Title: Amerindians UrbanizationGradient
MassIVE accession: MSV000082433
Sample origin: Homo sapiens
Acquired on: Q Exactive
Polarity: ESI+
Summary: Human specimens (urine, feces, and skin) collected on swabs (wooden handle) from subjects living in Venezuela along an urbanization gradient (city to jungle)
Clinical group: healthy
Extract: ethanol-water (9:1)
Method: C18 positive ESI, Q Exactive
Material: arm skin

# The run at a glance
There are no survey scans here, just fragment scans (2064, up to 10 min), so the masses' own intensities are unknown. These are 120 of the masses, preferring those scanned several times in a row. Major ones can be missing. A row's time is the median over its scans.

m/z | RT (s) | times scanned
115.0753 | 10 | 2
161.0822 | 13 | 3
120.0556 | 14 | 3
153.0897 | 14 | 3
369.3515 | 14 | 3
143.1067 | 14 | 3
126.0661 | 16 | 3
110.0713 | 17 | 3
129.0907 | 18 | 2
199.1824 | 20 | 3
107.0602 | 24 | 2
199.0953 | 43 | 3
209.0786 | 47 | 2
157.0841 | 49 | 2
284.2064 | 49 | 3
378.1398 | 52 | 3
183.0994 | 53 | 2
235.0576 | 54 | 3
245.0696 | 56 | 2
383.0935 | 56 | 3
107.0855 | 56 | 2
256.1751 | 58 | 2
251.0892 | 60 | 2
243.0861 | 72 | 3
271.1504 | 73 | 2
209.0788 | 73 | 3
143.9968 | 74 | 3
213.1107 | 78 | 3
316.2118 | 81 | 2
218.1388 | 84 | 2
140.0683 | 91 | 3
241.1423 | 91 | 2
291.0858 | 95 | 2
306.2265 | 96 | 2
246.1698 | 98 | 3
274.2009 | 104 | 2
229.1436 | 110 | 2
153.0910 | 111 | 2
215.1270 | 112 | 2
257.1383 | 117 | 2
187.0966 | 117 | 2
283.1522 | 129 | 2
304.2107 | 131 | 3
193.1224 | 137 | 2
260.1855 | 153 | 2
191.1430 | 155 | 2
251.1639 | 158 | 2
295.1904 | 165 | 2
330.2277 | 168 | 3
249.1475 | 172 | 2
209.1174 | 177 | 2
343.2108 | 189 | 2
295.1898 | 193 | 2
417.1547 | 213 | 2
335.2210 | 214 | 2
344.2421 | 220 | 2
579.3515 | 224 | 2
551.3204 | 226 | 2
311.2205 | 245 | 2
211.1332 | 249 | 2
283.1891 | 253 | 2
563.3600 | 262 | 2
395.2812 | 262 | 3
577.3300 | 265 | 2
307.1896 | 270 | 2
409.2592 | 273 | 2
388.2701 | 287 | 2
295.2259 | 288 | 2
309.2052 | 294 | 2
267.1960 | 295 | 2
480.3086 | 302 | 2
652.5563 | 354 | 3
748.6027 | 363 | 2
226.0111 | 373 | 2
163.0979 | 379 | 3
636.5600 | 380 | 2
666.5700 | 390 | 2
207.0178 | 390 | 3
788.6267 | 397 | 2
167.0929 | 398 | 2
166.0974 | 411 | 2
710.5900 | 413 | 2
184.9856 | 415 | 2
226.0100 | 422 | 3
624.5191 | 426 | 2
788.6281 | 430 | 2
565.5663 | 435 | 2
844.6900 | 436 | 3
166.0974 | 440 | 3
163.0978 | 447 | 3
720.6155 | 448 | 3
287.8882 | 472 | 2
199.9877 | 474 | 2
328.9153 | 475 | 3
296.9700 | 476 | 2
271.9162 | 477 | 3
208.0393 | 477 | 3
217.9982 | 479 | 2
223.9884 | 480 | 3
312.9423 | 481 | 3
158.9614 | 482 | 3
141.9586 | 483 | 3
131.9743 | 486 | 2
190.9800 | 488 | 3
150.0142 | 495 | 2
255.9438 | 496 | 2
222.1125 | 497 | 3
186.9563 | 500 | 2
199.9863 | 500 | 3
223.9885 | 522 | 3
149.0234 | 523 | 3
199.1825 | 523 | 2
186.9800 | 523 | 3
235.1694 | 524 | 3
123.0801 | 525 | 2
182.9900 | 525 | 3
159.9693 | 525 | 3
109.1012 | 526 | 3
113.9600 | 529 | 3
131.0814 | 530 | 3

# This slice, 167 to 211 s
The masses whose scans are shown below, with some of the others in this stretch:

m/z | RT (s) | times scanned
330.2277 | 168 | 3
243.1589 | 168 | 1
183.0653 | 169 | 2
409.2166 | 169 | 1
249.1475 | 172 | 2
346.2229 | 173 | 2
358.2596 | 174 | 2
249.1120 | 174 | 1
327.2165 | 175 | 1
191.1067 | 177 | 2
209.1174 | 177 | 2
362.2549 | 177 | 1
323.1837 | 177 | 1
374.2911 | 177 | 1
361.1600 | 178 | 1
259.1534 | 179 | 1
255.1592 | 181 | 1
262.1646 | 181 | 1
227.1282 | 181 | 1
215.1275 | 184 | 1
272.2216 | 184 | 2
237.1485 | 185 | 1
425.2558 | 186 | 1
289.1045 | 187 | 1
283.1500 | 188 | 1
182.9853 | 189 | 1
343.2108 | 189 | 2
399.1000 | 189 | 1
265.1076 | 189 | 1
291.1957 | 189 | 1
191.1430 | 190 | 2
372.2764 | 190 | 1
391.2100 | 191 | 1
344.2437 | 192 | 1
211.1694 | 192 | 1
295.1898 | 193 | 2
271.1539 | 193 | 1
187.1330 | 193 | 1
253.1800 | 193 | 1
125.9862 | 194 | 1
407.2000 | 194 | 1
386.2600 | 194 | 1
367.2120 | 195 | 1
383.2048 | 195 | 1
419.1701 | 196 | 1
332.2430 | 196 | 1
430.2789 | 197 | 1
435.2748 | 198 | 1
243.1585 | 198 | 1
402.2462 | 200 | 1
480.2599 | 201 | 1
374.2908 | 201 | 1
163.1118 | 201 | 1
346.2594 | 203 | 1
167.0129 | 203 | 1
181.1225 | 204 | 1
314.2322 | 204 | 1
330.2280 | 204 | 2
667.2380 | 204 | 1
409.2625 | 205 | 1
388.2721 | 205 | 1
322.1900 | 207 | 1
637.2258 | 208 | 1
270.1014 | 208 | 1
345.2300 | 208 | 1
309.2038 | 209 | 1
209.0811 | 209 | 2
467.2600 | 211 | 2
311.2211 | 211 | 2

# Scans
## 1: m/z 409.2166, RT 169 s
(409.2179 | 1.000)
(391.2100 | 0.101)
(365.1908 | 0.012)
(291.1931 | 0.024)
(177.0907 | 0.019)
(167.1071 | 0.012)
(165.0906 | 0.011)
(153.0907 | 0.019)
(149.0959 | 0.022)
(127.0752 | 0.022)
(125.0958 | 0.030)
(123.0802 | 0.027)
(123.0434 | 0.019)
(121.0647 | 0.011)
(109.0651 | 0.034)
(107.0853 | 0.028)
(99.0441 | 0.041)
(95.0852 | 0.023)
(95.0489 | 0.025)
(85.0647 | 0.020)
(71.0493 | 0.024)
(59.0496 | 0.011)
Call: Ion C20H34NaO7+, likely [M+Na]+ of C20H34O7; structure open.
Annotated peaks:
59.0496 C3H7O+
71.0493 C4H7O+
85.0647 C5H9O+
95.0489 C6H7O+
95.0852 C7H11+
99.0441 C5H7O2+
107.0853 C8H11+
109.0651 C7H9O+
121.0647 C8H9O+
123.0434 C7H7O2+
127.0752 C7H11O2+
149.0959 C10H13O+
153.0907 C9H13O2+
165.0906 C10H13O2+
167.1071 C10H15O2+
177.0907 C11H13O2+
291.1931 C16H28NaO3+
391.2100 C20H32NaO6+
409.2179 precursor

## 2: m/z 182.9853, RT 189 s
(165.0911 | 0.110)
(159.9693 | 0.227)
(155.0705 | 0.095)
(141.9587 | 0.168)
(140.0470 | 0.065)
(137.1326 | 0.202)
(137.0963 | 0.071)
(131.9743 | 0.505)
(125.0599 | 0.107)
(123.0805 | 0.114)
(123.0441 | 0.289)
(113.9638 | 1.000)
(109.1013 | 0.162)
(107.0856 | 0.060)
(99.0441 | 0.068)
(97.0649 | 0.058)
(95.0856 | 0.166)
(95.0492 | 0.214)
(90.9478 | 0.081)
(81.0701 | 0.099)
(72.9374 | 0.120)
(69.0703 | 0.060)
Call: Likely iron adduct ion: FeC5H7N2O2+. A better scan would help confirm this.

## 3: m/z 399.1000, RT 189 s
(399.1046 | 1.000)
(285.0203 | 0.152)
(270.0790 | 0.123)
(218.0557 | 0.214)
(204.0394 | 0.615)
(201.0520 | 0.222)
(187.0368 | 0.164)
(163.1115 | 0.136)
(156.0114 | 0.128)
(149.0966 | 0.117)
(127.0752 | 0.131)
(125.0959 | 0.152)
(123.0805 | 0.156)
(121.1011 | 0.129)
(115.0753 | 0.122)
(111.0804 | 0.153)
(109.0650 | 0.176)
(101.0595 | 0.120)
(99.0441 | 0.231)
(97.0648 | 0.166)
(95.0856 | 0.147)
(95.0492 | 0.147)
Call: Small ions: 149.0966 C10H13O+, 109.0650 C7H9O+, 95.0856 C7H11+. Formula candidates: C12H23N4O7S2+, score 0.11. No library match.

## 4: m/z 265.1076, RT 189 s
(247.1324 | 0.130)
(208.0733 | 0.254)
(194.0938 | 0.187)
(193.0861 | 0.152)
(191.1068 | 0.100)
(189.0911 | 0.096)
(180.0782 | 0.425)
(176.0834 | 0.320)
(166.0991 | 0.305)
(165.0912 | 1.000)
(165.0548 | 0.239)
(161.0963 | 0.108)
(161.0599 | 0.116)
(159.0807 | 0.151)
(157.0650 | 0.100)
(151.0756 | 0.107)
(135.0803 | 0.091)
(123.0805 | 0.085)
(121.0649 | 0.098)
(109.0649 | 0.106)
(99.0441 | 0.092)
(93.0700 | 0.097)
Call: Ion C14H17O5+, likely [M+H]+ of C14H16O5; structure open.
Annotated peaks:
93.0700 C7H9+
99.0441 C5H7O2+
109.0649 C7H9O+
121.0649 C8H9O+
135.0803 C9H11O+
151.0756 C9H11O2+
157.0650 C11H9O+
159.0807 C11H11O+
161.0599 C10H9O2+
161.0963 C11H13O+
165.0548 C9H9O3+
165.0912 C10H13O2+
166.0991 C10H14O2+•
176.0834 C11H12O2+•
180.0782 C10H12O3+•
189.0911 C12H13O2+
191.1068 C12H15O2+
193.0861 C11H13O3+
194.0938 C11H14O3+•
208.0733 C11H12O4+•

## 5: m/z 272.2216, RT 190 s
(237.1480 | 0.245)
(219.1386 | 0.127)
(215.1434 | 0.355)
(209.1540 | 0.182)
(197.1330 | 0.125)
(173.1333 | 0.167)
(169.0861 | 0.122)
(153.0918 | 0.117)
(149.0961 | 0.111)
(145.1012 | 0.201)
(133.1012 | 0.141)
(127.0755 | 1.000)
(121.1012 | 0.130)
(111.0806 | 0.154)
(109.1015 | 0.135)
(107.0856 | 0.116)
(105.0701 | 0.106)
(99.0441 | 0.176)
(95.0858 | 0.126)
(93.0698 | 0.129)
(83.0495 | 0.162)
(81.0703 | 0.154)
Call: Ion C15H30NO3+, likely [M+NH4]+ of C15H26O3; structure open.
Annotated peaks:
81.0703 C6H9+
83.0495 C5H7O+
93.0698 C7H9+
95.0858 C7H11+
99.0441 C5H7O2+
105.0701 C8H9+
107.0856 C8H11+
109.1015 C8H13+
111.0806 C7H11O+
127.0755 C7H11O2+
145.1012 C11H13+
149.0961 C10H13O+
173.1333 C13H17+
209.1540 C13H21O2+

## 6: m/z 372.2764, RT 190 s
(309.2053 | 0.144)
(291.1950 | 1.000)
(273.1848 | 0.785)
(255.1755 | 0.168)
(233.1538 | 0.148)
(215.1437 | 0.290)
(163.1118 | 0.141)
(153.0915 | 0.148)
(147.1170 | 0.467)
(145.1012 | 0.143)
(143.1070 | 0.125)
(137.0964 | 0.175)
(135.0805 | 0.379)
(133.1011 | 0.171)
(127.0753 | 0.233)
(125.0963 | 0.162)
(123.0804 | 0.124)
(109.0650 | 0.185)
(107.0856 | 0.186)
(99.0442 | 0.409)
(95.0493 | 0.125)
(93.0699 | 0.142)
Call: Ion formula probably C20H38NO5+. A better scan would help confirm this.
Annotated peaks:
93.0699 C7H9+
95.0493 C6H7O+
99.0442 C5H7O2+
107.0856 C8H11+
109.0650 C7H9O+
127.0753 C7H11O2+
135.0805 C9H11O+
137.0964 C9H13O+
143.1070 C8H15O2+
145.1012 C11H13+
147.1170 C11H15+
153.0915 C9H13O2+
163.1118 C11H15O+
255.1755 C18H23O+
273.1848 C18H25O2+
291.1950 C18H27O3+
309.2053 C18H29O4+

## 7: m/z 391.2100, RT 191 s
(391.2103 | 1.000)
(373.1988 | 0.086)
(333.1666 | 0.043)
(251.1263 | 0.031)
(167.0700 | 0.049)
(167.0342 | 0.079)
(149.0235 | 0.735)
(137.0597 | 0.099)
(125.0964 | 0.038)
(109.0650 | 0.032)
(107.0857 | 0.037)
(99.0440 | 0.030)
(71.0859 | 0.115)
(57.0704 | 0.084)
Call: Ion formula probably C20H32NaO6+.
Annotated peaks:
57.0704 C4H9+
71.0859 C5H11+
99.0440 C5H7O2+
107.0857 C8H11+
109.0650 C7H9O+
137.0597 C8H9O2+
149.0235 C8H5O3+
167.0342 C8H7O4+
167.0700 C9H11O3+
251.1263 C12H20NaO4+
333.1666 C17H26NaO5+
373.1988 C20H30NaO5+
391.2103 precursor

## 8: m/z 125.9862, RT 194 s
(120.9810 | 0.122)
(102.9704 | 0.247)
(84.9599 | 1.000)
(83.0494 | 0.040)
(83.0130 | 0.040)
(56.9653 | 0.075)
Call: Likely calcium adduct ion: CaC3H4NO2+.

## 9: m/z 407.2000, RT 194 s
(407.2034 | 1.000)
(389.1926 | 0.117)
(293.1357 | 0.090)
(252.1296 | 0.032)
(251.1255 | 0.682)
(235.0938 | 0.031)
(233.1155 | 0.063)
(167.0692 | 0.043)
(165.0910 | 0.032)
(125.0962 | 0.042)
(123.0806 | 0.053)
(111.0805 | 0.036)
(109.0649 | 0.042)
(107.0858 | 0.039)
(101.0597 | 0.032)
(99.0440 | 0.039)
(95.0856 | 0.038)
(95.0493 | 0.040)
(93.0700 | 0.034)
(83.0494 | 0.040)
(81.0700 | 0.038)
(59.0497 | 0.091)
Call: Small ions: 109.0649 C7H9O+, 107.0858 C8H11+, 95.0856 C7H11+, 93.0700 C7H9+, 83.0494 C5H7O+, 81.0700 C6H9+, 59.0497 C3H7O+. No confident formula. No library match.

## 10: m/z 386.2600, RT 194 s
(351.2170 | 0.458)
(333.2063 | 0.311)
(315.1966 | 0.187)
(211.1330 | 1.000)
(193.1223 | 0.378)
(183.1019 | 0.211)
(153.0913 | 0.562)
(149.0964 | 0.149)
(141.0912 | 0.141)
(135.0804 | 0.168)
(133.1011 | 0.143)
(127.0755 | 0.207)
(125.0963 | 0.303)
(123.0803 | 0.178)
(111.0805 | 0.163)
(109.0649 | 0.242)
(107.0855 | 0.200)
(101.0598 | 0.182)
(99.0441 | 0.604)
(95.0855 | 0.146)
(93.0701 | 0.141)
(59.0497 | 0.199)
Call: Small ions: 149.0964 C10H13O+, 141.0912 C8H13O2+, 107.0855 C8H11+, 95.0855 C7H11+, 93.0701 C7H9+, 59.0497 C3H7O+. No confident formula. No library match.

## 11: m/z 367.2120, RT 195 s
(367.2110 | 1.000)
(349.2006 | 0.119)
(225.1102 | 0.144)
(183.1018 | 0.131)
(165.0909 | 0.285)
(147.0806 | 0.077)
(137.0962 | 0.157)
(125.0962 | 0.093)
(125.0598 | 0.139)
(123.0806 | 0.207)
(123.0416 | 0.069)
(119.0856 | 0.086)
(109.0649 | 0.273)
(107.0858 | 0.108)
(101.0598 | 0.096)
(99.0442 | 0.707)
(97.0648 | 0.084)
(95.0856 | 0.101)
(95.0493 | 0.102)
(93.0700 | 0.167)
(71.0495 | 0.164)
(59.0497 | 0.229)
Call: Composition C20H31O6+; not identified further. A better scan would help confirm this.
Annotated peaks:
59.0497 C3H7O+
71.0495 C4H7O+
93.0700 C7H9+
95.0493 C6H7O+
95.0856 C7H11+
97.0648 C6H9O+
99.0442 C5H7O2+
101.0598 C5H9O2+
107.0858 C8H11+
109.0649 C7H9O+
119.0856 C9H11+
125.0598 C7H9O2+
137.0962 C9H13O+
147.0806 C10H11O+
165.0909 C10H13O2+
183.1018 C10H15O3+
349.2006 C20H29O5+
367.2110 precursor

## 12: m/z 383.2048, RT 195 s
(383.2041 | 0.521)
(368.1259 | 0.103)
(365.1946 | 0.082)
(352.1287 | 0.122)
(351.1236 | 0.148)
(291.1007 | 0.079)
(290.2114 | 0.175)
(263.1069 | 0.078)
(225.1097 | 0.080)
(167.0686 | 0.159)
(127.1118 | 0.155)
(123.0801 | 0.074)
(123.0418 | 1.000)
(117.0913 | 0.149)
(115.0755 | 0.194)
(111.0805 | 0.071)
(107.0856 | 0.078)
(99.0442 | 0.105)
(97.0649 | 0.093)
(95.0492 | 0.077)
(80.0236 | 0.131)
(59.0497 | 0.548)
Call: Ion C18H32NaO7+, likely [M+Na]+ of C18H32O7; structure open. This ion alone may not settle the call.
Annotated peaks:
59.0497 C3H7O+
95.0492 C6H7O+
97.0649 C6H9O+
99.0442 C5H7O2+
107.0856 C8H11+
111.0805 C7H11O+
115.0755 C6H11O2+
117.0913 C6H13O2+
123.0418 C5H8NaO2+
127.1118 C8H15O+
167.0686 C7H12NaO3+
225.1097 C10H18NaO4+
365.1946 C18H30NaO6+
383.2041 precursor

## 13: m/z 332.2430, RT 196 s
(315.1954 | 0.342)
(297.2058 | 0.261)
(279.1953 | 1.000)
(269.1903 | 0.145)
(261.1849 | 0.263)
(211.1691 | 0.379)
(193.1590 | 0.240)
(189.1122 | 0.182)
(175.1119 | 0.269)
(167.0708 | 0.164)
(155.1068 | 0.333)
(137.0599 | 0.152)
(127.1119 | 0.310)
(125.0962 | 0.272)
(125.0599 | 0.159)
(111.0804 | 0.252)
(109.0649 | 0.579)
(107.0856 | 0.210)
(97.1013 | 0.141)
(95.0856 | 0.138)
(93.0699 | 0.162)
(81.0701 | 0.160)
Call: Ion C17H34NO5+, likely [M+NH4]+ of C17H30O5; structure open.
Annotated peaks:
81.0701 C6H9+
93.0699 C7H9+
95.0856 C7H11+
97.1013 C7H13+
107.0856 C8H11+
109.0649 C7H9O+
111.0804 C7H11O+
125.0599 C7H9O2+
127.1119 C8H15O+
137.0599 C8H9O2+
155.1068 C9H15O2+
167.0708 C9H11O3+
175.1119 C12H15O+
189.1122 C9H17O4+
211.1691 C13H23O2+
261.1849 C17H25O2+
279.1953 C17H27O3+
297.2058 C17H29O4+

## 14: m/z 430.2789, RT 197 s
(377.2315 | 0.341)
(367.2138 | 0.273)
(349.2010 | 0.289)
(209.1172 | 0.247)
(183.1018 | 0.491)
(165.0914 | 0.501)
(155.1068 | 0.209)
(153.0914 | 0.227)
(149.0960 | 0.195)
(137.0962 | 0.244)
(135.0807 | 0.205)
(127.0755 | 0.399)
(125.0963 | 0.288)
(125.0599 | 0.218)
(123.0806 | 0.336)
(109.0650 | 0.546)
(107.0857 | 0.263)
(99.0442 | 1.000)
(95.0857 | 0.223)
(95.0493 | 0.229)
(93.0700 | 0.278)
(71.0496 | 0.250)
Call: Ion C22H40NO7+, likely [M+NH4]+ of C22H36O7; structure open. A better scan would help confirm this.
Annotated peaks:
71.0496 C4H7O+
93.0700 C7H9+
95.0493 C6H7O+
95.0857 C7H11+
99.0442 C5H7O2+
107.0857 C8H11+
109.0650 C7H9O+
125.0599 C7H9O2+
127.0755 C7H11O2+
135.0807 C9H11O+
137.0962 C9H13O+
149.0960 C10H13O+
153.0914 C9H13O2+
155.1068 C9H15O2+
165.0914 C10H13O2+
183.1018 C10H15O3+
209.1172 C12H17O3+
349.2010 C20H29O5+
367.2138 C20H31O6+
377.2315 C22H33O5+

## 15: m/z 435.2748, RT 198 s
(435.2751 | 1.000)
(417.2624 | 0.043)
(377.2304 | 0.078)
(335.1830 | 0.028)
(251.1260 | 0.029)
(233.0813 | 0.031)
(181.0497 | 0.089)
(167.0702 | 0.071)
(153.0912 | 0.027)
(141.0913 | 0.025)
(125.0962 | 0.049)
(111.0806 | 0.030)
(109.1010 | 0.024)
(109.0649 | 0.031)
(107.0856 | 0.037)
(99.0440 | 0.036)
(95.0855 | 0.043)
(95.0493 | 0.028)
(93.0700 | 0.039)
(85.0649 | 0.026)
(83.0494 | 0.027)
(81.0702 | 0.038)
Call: Ion formula probably C25H39O6+. A better scan would help confirm this.
Annotated peaks:
81.0702 C6H9+
83.0494 C5H7O+
85.0649 C5H9O+
93.0700 C7H9+
95.0493 C6H7O+
95.0855 C7H11+
99.0440 C5H7O2+
107.0856 C8H11+
109.0649 C7H9O+
109.1010 C8H13+
111.0806 C7H11O+
141.0913 C8H13O2+
153.0912 C9H13O2+
167.0702 C9H11O3+
181.0497 C9H9O4+
233.0813 C13H13O4+
417.2624 C25H37O5+
435.2751 precursor

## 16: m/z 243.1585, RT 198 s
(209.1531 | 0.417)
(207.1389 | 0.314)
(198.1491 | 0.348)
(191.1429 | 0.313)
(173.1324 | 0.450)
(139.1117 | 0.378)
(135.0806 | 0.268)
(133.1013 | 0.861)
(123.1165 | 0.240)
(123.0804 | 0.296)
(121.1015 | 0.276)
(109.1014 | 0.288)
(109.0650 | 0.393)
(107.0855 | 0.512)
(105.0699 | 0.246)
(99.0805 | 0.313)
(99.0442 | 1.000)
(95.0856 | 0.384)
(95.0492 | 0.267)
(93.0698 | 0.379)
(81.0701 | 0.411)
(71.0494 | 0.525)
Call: Ion C13H23O4+, likely [M+H]+ of C13H22O4; structure open.
Annotated peaks:
71.0494 C4H7O+
81.0701 C6H9+
93.0698 C7H9+
95.0492 C6H7O+
95.0856 C7H11+
99.0442 C5H7O2+
99.0805 C6H11O+
105.0699 C8H9+
107.0855 C8H11+
109.0650 C7H9O+
109.1014 C8H13+
123.1165 C9H15+
139.1117 C9H15O+
207.1389 C13H19O2+

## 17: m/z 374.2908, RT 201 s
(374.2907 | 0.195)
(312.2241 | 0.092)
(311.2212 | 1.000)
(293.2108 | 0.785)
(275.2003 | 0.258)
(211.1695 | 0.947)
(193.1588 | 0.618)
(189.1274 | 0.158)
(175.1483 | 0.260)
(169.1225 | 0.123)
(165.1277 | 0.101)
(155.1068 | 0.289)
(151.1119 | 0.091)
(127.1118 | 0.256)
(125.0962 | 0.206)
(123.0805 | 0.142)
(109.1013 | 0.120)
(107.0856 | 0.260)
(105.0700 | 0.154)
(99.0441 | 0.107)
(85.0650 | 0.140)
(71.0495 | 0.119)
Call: Ion formula probably C20H40NO5+. A better scan would help confirm this.
Annotated peaks:
71.0495 C4H7O+
85.0650 C5H9O+
99.0441 C5H7O2+
105.0700 C8H9+
107.0856 C8H11+
109.1013 C8H13+
127.1118 C8H15O+
151.1119 C10H15O+
155.1068 C9H15O2+
165.1277 C11H17O+
169.1225 C10H17O2+
175.1483 C13H19+
189.1274 C13H17O+
193.1588 C13H21O+
211.1695 C13H23O2+
275.2003 C18H27O2+
293.2108 C18H29O3+
311.2212 C18H31O4+
374.2907 precursor

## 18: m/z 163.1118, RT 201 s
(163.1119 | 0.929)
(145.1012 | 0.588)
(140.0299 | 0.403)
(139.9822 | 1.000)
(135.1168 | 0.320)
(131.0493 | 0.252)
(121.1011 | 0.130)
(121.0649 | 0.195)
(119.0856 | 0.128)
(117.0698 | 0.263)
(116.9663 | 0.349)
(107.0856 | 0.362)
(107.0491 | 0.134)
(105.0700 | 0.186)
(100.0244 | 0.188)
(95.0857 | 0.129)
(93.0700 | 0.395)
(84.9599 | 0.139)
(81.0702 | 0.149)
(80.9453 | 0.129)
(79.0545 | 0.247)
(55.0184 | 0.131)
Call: Composition C11H15O+; not identified further.
Annotated peaks:
55.0184 C3H3O+
79.0545 C6H7+
81.0702 C6H9+
93.0700 C7H9+
95.0857 C7H11+
105.0700 C8H9+
107.0491 C7H7O+
107.0856 C8H11+
117.0698 C9H9+
119.0856 C9H11+
121.0649 C8H9O+
135.1168 C10H15+
145.1012 C11H13+
163.1119 precursor

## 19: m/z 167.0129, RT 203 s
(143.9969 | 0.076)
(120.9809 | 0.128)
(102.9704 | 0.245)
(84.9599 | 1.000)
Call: Likely inorganic or metal-containing ion.

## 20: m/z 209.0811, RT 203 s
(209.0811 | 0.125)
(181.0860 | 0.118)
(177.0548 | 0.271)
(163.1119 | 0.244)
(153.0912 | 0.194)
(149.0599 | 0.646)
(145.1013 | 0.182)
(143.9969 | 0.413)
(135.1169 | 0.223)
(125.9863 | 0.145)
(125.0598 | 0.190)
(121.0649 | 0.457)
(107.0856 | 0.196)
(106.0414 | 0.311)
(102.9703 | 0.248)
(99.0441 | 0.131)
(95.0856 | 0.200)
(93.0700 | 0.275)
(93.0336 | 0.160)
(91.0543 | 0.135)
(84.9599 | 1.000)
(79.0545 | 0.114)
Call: Composition C11H13O4+; not identified further.
Annotated peaks:
79.0545 C6H7+
91.0543 C7H7+
93.0336 C6H5O+
93.0700 C7H9+
95.0856 C7H11+
99.0441 C5H7O2+
106.0414 C7H6O+•
107.0856 C8H11+
121.0649 C8H9O+
125.0598 C7H9O2+
149.0599 C9H9O2+
153.0912 C9H13O2+
177.0548 C10H9O3+
181.0860 C10H13O3+
209.0811 precursor

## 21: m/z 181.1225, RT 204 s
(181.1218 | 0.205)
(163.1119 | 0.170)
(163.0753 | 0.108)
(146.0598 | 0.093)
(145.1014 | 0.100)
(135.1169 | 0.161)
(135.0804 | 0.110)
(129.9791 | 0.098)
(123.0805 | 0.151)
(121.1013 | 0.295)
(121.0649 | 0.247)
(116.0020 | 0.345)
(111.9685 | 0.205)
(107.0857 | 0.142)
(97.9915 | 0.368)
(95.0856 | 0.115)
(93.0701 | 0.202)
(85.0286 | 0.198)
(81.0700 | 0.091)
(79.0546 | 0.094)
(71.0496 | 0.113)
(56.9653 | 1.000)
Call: Composition C11H17O2+; not identified further.

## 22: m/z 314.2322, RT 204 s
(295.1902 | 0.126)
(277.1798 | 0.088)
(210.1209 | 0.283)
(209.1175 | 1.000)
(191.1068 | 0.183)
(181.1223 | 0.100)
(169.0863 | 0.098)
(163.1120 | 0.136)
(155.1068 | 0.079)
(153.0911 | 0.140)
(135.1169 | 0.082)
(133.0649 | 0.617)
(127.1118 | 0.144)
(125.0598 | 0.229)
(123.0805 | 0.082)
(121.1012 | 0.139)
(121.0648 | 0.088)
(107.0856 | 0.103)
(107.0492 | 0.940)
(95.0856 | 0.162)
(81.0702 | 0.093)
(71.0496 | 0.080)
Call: Ion formula probably C17H32NO4+.
Annotated peaks:
71.0496 C4H7O+
81.0702 C6H9+
95.0856 C7H11+
107.0492 C7H7O+
107.0856 C8H11+
121.0648 C8H9O+
125.0598 C7H9O2+
127.1118 C8H15O+
133.0649 C9H9O+
135.1169 C10H15+
153.0911 C9H13O2+
155.1068 C9H15O2+
163.1120 C11H15O+
169.0863 C9H13O3+
181.1223 C11H17O2+

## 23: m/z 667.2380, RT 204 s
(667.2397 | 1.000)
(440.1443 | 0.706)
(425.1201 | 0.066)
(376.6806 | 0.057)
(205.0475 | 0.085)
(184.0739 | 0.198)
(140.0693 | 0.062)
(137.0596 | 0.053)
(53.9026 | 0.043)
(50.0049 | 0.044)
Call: Ion formula probably C33H40NaO13+.
Candidates for C33H40O13 [M+Na]+, with the chance of each:
COc1cc(C2OCC3C(c4cc(OC)c(OC(CO)C(O)c5ccc(OC)c(O)c5OC)c(OC)c4)OCC23)cc(OC)c1O (0.22)
COc1cc(C(O)C(CO)Oc2c(OC)cc(C3OCC4C(c5cc(OC)c(O)c(OC)c5)OCC34)cc2OC)cc(OC)c1O (0.10)
other (0.68)
Annotated peaks:
137.0596 C8H9O2+
205.0475 C9H10NaO4+
425.1201 C21H22NaO8+
440.1443 C22H25NaO8+•
667.2397 precursor

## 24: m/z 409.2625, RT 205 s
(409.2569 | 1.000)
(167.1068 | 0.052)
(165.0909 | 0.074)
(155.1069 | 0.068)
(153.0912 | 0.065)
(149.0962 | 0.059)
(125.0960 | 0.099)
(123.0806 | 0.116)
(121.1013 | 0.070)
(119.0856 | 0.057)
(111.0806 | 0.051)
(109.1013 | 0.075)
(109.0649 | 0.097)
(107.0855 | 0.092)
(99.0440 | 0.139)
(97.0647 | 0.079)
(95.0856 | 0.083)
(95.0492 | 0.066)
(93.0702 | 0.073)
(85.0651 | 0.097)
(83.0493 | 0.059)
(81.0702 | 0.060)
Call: Formula candidates: C20H41O6S+, score 0.76. If right, neutral C20H40O6S, [M+H]+. Under C20H41O6S+: assigned ions: 167.1068 C10H15O2+, 165.0909 C10H13O2+, 155.1069 C9H15O2+, 153.0912 C9H13O2+, 149.0962 C10H13O+, 119.0856 C9H11+, 111.0806 C7H11O+, 109.1013 C8H13+, 109.0649 C7H9O+, 107.0855 C8H11+, 99.0440 C5H7O2+, 97.0647 C6H9O+, 95.0856 C7H11+, 95.0492 C6H7O+, 93.0702 C7H9+, 85.0651 C5H9O+, 83.0493 C5H7O+, 81.0702 C6H9+. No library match.

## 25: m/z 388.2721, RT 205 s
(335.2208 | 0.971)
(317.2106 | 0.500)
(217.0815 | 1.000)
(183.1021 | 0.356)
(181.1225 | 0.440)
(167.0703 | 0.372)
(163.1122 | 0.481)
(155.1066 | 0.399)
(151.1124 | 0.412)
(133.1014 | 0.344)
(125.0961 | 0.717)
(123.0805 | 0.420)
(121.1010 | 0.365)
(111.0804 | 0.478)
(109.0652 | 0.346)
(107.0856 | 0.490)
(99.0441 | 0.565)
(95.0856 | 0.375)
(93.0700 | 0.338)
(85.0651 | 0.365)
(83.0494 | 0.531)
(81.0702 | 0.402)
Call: Ion formula probably C20H38NO6+.
Annotated peaks:
81.0702 C6H9+
83.0494 C5H7O+
85.0651 C5H9O+
93.0700 C7H9+
95.0856 C7H11+
99.0441 C5H7O2+
107.0856 C8H11+
109.0652 C7H9O+
111.0804 C7H11O+
151.1124 C10H15O+
155.1066 C9H15O2+
163.1122 C11H15O+
167.0703 C9H11O3+
181.1225 C11H17O2+
183.1021 C10H15O3+
317.2106 C20H29O3+
335.2208 C20H31O4+

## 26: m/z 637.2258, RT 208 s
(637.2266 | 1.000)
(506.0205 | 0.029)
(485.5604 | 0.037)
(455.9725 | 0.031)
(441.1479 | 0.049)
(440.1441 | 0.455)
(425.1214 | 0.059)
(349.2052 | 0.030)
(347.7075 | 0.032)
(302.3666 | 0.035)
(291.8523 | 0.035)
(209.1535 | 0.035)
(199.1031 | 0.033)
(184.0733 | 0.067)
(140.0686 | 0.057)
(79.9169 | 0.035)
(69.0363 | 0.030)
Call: Ion C32H38NaO12+, likely [M+Na]+ of C32H38O12; structure open. Class: Furanoid lignans.
Candidates for C32H38O12 [M+Na]+, with the chance of each:
buddlenol C, COc1cc(C(O)C(CO)Oc2c(OC)cc(C3OCC4C(c5cc(OC)c(O)c(OC)c5)OCC34)cc2OC)ccc1O (0.16)
COc1cc(C(O)C(CO)Oc2c(OC)cc(C3OC(c4cc(OC)c(O)c(OC)c4)C4COCC34)cc2OC)ccc1O (0.13)
COc1cc(C2OCC3C(c4cc(OC)c(OC(CO)C(O)c5cccc(O)c5OC)c(OC)c4)OCC23)cc(OC)c1O (0.12)
COc1cc(C(O)C(OC)Oc2c(OC)cc(C3OCC4C(c5cc(OC)c(O)c(OC)c5)OCC34)cc2OC)ccc1O (0.10)
COc1ccc(C(O)C(CO)Oc2c(OC)cc(C3OCC4C(c5cc(OC)c(O)c(OC)c5)OCC34)cc2OC)cc1O (0.08)
other (0.41)
Annotated peaks:
209.1535 C13H21O2+
440.1441 C22H25NaO8+•
637.2266 precursor

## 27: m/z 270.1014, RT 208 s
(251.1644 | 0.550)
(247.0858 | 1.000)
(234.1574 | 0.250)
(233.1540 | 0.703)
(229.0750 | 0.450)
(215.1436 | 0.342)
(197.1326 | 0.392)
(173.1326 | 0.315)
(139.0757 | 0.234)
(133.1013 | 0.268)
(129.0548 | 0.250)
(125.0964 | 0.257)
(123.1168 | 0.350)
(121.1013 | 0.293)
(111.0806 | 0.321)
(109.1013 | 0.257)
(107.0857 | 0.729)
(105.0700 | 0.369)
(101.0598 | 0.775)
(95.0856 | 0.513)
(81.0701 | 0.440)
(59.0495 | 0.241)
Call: Small ions: 123.1168 C9H15+, 109.1013 C8H13+, 107.0857 C8H11+, 105.0700 C8H9+, 95.0856 C7H11+, 81.0701 C6H9+, 59.0495 C3H7O+. No confident formula. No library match.

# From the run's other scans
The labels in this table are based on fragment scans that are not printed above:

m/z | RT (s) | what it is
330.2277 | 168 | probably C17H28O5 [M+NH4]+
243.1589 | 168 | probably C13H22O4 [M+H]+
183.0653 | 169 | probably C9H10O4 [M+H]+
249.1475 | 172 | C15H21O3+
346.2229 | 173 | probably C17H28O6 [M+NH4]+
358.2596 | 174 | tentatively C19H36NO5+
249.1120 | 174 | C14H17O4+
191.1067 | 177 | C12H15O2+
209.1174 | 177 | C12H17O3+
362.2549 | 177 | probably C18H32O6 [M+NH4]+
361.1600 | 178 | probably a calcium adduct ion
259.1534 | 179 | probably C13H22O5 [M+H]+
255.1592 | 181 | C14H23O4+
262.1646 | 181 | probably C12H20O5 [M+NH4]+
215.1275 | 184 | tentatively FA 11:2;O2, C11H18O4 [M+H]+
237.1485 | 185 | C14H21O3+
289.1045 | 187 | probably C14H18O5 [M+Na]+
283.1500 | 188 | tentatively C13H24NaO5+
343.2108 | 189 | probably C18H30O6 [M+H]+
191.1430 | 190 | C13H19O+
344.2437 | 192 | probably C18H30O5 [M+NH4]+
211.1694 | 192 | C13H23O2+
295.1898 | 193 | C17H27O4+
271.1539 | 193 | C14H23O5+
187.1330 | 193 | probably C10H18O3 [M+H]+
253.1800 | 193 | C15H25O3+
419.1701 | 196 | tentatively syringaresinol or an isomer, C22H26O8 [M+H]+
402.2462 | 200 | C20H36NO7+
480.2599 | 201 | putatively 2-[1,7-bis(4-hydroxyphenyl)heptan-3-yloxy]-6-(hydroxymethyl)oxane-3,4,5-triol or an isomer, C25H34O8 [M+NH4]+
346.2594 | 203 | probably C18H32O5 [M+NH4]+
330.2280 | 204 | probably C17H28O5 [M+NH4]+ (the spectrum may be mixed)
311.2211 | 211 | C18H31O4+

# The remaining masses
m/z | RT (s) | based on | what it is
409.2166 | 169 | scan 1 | probably C20H34O7 [M+Na]+
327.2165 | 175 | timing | probably [M+H-H2O]+ of the molecule that gives 362.2549 (C18H32O6)
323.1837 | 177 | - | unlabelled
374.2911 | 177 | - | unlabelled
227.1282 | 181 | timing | probably [M+H-H2O]+ of the molecule that gives 262.1646 (C12H20O5)
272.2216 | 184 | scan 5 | probably C15H26O3 [M+NH4]+
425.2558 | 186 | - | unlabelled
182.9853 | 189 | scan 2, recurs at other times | probably an iron adduct ion (perhaps background, or a peak's tail)
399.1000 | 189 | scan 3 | unlabelled
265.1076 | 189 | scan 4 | probably C14H16O5 [M+H]+
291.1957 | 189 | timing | probably [M+H-2H2O]+ of the molecule that gives 344.2437 (C18H30O5)
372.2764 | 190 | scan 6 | tentatively C20H38NO5+
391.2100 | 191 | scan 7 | tentatively C20H32NaO6+
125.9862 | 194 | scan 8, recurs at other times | probably a calcium adduct ion (perhaps background, or a peak's tail)
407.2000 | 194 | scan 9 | unlabelled
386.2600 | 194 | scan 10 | unlabelled
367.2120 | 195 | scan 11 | probably C20H31O6+
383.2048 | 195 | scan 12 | probably C18H32O7 [M+Na]+
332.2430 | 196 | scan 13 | probably C17H30O5 [M+NH4]+
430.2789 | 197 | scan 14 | probably C22H36O7 [M+NH4]+
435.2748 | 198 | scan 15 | tentatively C25H39O6+
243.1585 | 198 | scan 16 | probably C13H22O4 [M+H]+
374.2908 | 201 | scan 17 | tentatively C20H40NO5+
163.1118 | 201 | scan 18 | C11H15O+
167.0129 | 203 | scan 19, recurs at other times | probably an inorganic or metal-containing ion (perhaps background, or a peak's tail)
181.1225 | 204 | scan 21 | probably C11H17O2+
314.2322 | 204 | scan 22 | tentatively C17H32NO4+
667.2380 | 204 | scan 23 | tentatively C33H40NaO13+
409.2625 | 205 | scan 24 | unlabelled
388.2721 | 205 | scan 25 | tentatively C20H38NO6+
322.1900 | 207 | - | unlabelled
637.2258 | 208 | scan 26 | probably C32H38O12 [M+Na]+
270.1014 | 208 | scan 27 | unlabelled
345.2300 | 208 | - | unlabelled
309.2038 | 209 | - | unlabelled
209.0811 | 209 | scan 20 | C11H13O4+
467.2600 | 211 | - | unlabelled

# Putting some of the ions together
- At 177 s, 2 masses probably come from one molecule, C18H32O6: 362.2549 [M+NH4]+ and 327.2165 [M+H-H2O]+.
- At 181 s, 2 masses probably come from one molecule, C12H20O5: 262.1646 [M+NH4]+ and 227.1282 [M+H-H2O]+.
- At 192 s, 2 masses probably come from one molecule, C18H30O5: 344.2437 [M+NH4]+ and 291.1957 [M+H-2H2O]+.